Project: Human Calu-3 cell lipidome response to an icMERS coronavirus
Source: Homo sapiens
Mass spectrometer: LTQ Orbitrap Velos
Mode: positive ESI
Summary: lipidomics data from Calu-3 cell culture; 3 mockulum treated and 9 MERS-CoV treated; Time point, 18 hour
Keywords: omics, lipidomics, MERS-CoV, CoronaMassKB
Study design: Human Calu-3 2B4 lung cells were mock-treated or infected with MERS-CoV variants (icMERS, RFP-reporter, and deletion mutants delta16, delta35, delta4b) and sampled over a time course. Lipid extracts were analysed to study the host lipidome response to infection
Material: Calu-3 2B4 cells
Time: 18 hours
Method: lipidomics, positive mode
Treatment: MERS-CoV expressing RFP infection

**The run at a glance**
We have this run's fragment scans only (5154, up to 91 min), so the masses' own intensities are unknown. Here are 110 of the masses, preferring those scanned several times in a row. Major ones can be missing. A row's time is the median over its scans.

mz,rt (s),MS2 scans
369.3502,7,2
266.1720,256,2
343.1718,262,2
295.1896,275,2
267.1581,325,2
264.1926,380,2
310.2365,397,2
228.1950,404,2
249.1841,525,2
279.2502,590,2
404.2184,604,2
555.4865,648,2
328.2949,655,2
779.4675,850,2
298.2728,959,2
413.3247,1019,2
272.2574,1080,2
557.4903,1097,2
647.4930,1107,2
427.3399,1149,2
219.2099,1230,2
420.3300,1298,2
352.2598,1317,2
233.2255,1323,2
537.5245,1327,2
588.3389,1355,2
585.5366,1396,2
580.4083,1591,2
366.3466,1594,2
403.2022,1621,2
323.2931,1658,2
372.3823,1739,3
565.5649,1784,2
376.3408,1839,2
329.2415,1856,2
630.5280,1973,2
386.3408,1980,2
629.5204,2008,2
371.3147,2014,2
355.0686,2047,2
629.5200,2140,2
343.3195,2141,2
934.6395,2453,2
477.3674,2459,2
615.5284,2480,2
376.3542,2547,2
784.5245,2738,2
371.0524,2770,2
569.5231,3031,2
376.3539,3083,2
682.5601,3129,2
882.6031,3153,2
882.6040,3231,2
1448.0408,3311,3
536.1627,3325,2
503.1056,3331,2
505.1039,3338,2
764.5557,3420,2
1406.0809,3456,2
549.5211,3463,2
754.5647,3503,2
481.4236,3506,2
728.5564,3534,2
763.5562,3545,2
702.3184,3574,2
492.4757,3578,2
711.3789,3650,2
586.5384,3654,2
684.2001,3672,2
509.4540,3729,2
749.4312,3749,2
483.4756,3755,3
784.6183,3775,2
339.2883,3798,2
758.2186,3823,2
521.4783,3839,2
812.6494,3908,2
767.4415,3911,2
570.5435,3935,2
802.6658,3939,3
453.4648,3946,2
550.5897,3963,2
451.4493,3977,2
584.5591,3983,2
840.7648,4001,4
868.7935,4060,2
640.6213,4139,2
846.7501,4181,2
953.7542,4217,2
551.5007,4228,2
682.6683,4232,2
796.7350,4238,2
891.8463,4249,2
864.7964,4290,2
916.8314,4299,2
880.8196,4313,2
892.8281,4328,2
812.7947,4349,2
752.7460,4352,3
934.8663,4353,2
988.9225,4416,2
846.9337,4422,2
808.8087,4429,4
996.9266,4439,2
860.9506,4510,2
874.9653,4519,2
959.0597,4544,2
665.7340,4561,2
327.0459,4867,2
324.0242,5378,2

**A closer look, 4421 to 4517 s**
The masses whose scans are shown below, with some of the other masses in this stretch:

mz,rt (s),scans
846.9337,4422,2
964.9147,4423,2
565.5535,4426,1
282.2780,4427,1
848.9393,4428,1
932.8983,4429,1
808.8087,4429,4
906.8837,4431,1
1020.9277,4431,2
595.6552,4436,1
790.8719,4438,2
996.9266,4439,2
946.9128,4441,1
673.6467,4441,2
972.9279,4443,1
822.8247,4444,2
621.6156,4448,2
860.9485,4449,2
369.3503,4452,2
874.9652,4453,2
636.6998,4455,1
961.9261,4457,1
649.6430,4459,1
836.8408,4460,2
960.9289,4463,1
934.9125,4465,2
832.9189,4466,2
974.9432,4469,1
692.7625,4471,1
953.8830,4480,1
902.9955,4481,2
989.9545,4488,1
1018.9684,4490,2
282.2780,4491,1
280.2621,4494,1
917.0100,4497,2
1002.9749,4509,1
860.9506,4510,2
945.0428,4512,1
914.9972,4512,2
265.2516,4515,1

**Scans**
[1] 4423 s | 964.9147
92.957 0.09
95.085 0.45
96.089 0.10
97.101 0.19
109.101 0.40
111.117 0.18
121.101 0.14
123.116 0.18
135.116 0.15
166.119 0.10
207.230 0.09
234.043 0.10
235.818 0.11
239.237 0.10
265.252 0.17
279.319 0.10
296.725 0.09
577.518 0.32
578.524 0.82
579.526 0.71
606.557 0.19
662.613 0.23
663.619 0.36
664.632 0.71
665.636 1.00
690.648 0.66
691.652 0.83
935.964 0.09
Ion formula probably C61H120NO6+. The selected precursor is its M+2 isotope peak.

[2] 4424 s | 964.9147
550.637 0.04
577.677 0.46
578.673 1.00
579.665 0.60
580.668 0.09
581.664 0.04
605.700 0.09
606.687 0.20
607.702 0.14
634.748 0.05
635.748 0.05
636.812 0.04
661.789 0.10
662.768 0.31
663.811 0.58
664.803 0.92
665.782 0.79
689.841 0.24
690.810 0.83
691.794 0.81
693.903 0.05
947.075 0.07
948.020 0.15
Ion formula probably C61H120NO6+. The selected precursor is its M+2 isotope peak.

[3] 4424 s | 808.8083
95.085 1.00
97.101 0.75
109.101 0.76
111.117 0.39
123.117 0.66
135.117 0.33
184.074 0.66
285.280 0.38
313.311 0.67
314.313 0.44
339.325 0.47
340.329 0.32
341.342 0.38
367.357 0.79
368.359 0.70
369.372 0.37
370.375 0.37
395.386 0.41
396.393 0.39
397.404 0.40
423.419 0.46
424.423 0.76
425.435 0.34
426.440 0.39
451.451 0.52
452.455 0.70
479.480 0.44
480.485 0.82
Fragments with one fitting formula: 135.117 C10H15+, 123.117 C9H15+, 111.117 C8H15+, 109.101 C8H13+, 97.101 C7H13+, 95.085 C7H11+.

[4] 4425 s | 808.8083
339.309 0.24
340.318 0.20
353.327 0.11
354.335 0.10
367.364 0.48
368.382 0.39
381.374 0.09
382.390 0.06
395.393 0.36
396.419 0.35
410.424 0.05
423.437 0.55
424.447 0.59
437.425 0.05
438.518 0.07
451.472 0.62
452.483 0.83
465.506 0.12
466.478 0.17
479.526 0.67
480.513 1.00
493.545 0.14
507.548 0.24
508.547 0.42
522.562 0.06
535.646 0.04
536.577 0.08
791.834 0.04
Ion formula probably C52H106NO4+.

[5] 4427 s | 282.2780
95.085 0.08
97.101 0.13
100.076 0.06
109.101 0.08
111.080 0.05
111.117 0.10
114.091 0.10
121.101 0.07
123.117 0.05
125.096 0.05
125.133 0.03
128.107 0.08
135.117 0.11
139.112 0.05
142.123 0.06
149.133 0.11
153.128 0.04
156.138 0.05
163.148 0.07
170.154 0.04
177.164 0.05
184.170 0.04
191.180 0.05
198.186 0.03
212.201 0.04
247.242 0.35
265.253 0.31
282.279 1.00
[M+H]+ of FA 18:1 amide, C18H35NO; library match, given at the level the spectrum supports. (fatty acid amide).
Peak formulas, by exact mass: 95.085 C7H11+; 97.101 C7H13+; 100.076 C5H10NO+; 109.101 C8H13+; 111.080 C7H11O+; 111.117 C8H15+; 114.091 C6H12NO+; 121.101 C9H13+; 123.117 C9H15+; 125.096 C8H13O+; 125.133 C9H17+; 128.107 C7H14NO+; 135.117 C10H15+; 139.112 C9H15O+; 142.123 C8H16NO+; 149.133 C11H17+; 153.128 C10H17O+; 156.138 C9H18NO+; 170.154 C10H20NO+; 184.170 C11H22NO+ (loss of C7H14); 198.186 C12H24NO+ (loss of C6H12); 212.201 C13H26NO+ (loss of C5H10); 247.242 C18H31+ (loss of H2O + NH3); 265.253 C18H33O+ (loss of NH3); 282.279 C18H36NO+ (precursor)

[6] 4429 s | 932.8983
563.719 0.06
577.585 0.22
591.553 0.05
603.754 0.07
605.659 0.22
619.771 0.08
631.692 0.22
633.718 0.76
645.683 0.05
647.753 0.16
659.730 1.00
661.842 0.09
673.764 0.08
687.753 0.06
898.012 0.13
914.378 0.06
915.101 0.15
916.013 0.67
Ion formula probably C60H118NO5+. A better scan would help confirm this. Estimated probability 0.72.
Peak formulas, by exact mass: 605.659 C42H85O+

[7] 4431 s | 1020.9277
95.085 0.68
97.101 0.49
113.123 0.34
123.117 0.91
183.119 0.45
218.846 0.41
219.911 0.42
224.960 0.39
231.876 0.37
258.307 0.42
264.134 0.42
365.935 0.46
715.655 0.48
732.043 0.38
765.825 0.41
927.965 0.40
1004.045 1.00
Ion formula probably C67H122NO5+. A better scan would help confirm this.

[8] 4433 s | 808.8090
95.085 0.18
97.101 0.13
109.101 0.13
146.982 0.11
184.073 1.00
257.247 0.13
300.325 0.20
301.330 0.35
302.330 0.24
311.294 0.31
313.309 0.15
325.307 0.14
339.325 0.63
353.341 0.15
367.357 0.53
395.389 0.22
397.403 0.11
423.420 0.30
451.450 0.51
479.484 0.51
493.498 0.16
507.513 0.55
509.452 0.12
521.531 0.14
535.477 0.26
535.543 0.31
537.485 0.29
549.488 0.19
Fragments with one fitting formula: 109.101 C8H13+, 97.101 C7H13+, 95.085 C7H11+.

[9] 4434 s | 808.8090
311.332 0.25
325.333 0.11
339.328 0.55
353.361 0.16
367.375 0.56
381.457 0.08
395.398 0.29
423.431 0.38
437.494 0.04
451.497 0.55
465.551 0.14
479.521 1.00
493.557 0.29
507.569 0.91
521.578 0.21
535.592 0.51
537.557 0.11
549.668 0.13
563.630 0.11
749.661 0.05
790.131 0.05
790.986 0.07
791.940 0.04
Ion formula probably C52H106NO4+. A better scan would help confirm this.

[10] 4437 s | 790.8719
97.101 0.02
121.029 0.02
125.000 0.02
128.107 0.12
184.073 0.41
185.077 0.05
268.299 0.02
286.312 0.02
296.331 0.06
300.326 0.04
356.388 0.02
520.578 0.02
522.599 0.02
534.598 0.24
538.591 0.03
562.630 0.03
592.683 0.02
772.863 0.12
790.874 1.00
Neutral losses: H2O to 772.863. Fragments with one fitting formula: 128.107 C7H14NO+.

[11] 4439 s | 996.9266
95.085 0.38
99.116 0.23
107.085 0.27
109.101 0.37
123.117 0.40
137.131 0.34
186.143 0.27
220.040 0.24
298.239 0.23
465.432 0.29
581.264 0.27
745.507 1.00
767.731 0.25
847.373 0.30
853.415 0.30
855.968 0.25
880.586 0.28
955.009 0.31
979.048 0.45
Fragments with one fitting formula: 123.117 C9H15+, 109.101 C8H13+, 99.116 C7H15+, 95.085 C7H11+.

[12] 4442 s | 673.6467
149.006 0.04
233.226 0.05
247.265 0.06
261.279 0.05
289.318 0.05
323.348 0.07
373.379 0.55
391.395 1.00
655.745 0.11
Ion formula probably C45H85O3+. Estimated probability 0.66.
Peak formulas, by exact mass: 233.226 C17H29+; 391.395 C27H51O+

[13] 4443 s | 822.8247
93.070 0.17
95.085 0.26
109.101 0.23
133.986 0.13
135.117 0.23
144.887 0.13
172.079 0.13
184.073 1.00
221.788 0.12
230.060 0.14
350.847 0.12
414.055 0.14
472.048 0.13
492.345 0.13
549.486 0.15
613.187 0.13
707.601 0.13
Fragments with one fitting formula: 135.117 C10H15+, 109.101 C8H13+, 95.085 C7H11+, 93.070 C7H9+.

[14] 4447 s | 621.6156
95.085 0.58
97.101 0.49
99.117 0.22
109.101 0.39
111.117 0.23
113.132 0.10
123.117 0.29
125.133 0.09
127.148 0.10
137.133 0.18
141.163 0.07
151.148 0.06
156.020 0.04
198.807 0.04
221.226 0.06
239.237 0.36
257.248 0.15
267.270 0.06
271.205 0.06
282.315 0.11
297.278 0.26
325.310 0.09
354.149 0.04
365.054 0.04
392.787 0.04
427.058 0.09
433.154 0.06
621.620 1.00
Ranked ion formulas (unconfirmed): C41H81O3+ 0.77. Top candidate: [M+H]+ of C41H80O3. If C41H81O3+: fragment formulas: 325.310 C21H41O2+, 297.278 C19H37O2+, 257.248 C16H33O2+, 239.237 C16H31O+, 221.226 C16H29+, 151.148 C11H19+, 141.163 C10H21+, 137.133 C10H17+, 127.148 C9H19+, 125.133 C9H17+, 123.117 C9H15+, 113.132 C8H17+, 111.117 C8H15+, 109.101 C8H13+, 99.117 C7H15+, 97.101 C7H13+, 95.085 C7H11+.

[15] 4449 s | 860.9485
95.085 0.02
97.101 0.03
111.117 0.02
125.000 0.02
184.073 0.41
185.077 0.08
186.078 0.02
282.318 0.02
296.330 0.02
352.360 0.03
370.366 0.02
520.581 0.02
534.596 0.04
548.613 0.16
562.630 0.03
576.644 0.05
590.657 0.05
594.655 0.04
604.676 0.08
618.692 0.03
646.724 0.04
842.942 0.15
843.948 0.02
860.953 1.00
Neutral losses: H2O to 842.942. Fragments with one fitting formula: 97.101 C7H13+.

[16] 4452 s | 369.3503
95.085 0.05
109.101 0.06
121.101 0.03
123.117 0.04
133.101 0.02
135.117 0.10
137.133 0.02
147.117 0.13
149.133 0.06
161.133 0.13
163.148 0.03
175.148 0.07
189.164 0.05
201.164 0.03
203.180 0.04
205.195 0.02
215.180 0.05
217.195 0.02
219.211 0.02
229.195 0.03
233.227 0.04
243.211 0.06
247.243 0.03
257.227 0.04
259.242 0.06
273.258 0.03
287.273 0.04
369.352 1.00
The ion is C27H45+. Estimated probability 1.00. Class: Steroids and steroid derivatives.
Peak formulas, by exact mass: 95.085 C7H11+; 109.101 C8H13+; 121.101 C9H13+; 123.117 C9H15+; 133.101 C10H13+; 135.117 C10H15+; 137.133 C10H17+; 147.117 C11H15+; 149.133 C11H17+; 161.133 C12H17+; 163.148 C12H19+; 175.148 C13H19+; 189.164 C14H21+; 201.164 C15H21+; 203.180 C15H23+; 205.195 C15H25+; 215.180 C16H23+; 217.195 C16H25+; 219.211 C16H27+; 229.195 C17H25+; 233.227 C17H29+; 243.211 C18H27+; 247.243 C18H31+; 257.227 C19H29+; 259.242 C19H31+; 273.258 C20H33+ (loss of C7H12); 287.273 C21H35+ (loss of C6H10); 369.352 C27H45+ (precursor)

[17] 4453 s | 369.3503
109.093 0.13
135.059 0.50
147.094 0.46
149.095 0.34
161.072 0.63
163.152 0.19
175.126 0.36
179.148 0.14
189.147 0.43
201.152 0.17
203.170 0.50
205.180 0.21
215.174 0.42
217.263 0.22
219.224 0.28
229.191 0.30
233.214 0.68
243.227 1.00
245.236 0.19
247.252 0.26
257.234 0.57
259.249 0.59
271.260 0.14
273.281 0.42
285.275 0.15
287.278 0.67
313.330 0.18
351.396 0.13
The ion is C27H45+. A better scan would help confirm this. Some main peaks are unassigned, so the spectrum may be mixed.

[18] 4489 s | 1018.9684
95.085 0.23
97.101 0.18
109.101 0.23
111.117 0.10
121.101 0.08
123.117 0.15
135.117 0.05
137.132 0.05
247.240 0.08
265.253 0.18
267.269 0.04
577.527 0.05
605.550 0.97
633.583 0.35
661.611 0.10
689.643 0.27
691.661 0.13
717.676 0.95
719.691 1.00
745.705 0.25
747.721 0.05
[M+NH4]+ of TG 62:1, C65H124O6 (rule-based lipid annotation). Sum composition; the individual chains are not resolved.
Peak formulas, by exact mass: 95.085 C7H11+; 97.101 C7H13+; 109.101 C8H13+; 111.117 C8H15+; 121.101 C9H13+; 123.117 C9H15+; 135.117 C10H15+; 137.132 C10H17+; 265.253 C18H33O+; 267.269 C18H35O+; 605.550 C39H73O4+; 633.583 C41H77O4+; 661.611 C43H81O4+; 689.643 C45H85O4+; 691.661 C45H87O4+; 717.676 C47H89O4+; 719.691 C47H91O4+; 745.705 C49H93O4+; 747.721 C49H95O4+

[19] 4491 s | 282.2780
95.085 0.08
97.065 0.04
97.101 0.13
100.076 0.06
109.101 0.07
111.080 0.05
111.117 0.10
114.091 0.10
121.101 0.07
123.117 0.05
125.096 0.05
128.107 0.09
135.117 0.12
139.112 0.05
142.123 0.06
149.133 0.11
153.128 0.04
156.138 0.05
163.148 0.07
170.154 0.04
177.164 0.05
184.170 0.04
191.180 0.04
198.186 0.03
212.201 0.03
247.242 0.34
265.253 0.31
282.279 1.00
FA 18:1 amide, C18H35NO, [M+H]+ (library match). (fatty acid amide).
Peak formulas, by exact mass: 95.085 C7H11+; 97.065 C6H9O+; 97.101 C7H13+; 100.076 C5H10NO+; 109.101 C8H13+; 111.080 C7H11O+; 111.117 C8H15+; 114.091 C6H12NO+; 121.101 C9H13+; 123.117 C9H15+; 125.096 C8H13O+; 128.107 C7H14NO+; 135.117 C10H15+; 139.112 C9H15O+; 142.123 C8H16NO+; 149.133 C11H17+; 153.128 C10H17O+; 156.138 C9H18NO+; 170.154 C10H20NO+; 184.170 C11H22NO+ (loss of C7H14); 198.186 C12H24NO+ (loss of C6H12); 212.201 C13H26NO+ (loss of C5H10); 247.242 C18H31+ (loss of H2O + NH3); 265.253 C18H33O+ (loss of NH3); 282.279 C18H36NO+ (precursor)

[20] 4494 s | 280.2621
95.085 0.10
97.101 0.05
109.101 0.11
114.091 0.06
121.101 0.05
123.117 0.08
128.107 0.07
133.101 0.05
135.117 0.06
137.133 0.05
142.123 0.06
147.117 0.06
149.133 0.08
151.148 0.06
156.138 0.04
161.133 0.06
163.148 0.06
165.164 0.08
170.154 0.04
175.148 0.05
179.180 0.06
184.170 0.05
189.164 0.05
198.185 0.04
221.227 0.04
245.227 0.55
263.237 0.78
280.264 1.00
The ion is C18H34NO+. Estimated probability 1.00. Class: Fatty Acyls.
Peak formulas, by exact mass: 95.085 C7H11+; 97.101 C7H13+; 109.101 C8H13+; 114.091 C6H12NO+; 121.101 C9H13+; 123.117 C9H15+; 128.107 C7H14NO+; 133.101 C10H13+; 135.117 C10H15+; 137.133 C10H17+; 142.123 C8H16NO+; 147.117 C11H15+; 149.133 C11H17+; 151.148 C11H19+; 156.138 C9H18NO+; 163.148 C12H19+; 165.164 C12H21+; 170.154 C10H20NO+; 179.180 C13H23+; 184.170 C11H22NO+ (loss of C7H12); 198.185 C12H24NO+ (loss of C6H10); 221.227 C16H29+ (loss of C2H5NO); 245.227 C18H29+ (loss of H2O + NH3); 263.237 C18H31O+ (loss of NH3); 280.264 C18H34NO+ (precursor)

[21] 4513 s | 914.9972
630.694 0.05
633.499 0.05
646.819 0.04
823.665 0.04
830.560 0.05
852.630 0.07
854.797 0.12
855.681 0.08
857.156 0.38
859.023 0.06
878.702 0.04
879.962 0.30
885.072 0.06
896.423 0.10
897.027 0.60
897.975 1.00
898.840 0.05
Neutral losses: NH3 to 897.975, H2O + NH3 to 879.962.

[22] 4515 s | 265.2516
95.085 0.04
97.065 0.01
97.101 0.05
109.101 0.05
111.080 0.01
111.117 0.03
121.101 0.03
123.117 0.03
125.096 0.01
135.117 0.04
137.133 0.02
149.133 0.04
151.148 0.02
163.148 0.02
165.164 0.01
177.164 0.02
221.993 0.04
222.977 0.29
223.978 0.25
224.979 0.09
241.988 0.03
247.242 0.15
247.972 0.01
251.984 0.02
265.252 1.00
The ion is C18H33O+.

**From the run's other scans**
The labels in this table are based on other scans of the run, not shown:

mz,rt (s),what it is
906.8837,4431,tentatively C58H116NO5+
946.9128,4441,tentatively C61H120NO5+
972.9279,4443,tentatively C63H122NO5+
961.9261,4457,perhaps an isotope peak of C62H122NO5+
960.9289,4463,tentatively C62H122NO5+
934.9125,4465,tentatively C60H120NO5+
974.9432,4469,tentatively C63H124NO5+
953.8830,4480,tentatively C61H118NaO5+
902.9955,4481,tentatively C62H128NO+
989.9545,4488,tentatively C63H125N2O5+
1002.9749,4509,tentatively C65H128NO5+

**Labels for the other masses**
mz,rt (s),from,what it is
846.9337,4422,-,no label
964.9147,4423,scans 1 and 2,perhaps an isotope peak of C61H120NO6+
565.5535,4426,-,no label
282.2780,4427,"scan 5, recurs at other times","putatively FA 18:1 amide, C18H35NO [M+H]+, usually a lab contaminant (perhaps background, or a peak's tail)"
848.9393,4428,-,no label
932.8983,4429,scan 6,tentatively C60H118NO5+
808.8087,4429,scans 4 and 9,tentatively C52H106NO4+
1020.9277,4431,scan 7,tentatively C67H122NO5+
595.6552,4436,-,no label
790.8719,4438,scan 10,no label
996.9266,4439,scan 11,no label
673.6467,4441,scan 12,tentatively C45H85O3+
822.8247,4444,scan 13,no label
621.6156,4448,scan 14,no label
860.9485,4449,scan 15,no label
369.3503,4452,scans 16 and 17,C27H45+
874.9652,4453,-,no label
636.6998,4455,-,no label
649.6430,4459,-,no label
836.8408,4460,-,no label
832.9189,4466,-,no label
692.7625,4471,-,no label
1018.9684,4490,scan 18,"TG 62:1, C65H124O6 [M+NH4]+"
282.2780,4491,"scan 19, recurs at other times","putatively FA 18:1 amide, C18H35NO [M+H]+, usually a lab contaminant (perhaps background, or a peak's tail)"
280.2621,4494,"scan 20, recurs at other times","C18H34NO+ (perhaps background, or a peak's tail)"
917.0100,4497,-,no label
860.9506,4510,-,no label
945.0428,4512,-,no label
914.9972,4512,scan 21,no label
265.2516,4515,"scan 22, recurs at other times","probably C18H33O+ (perhaps background, or a peak's tail)"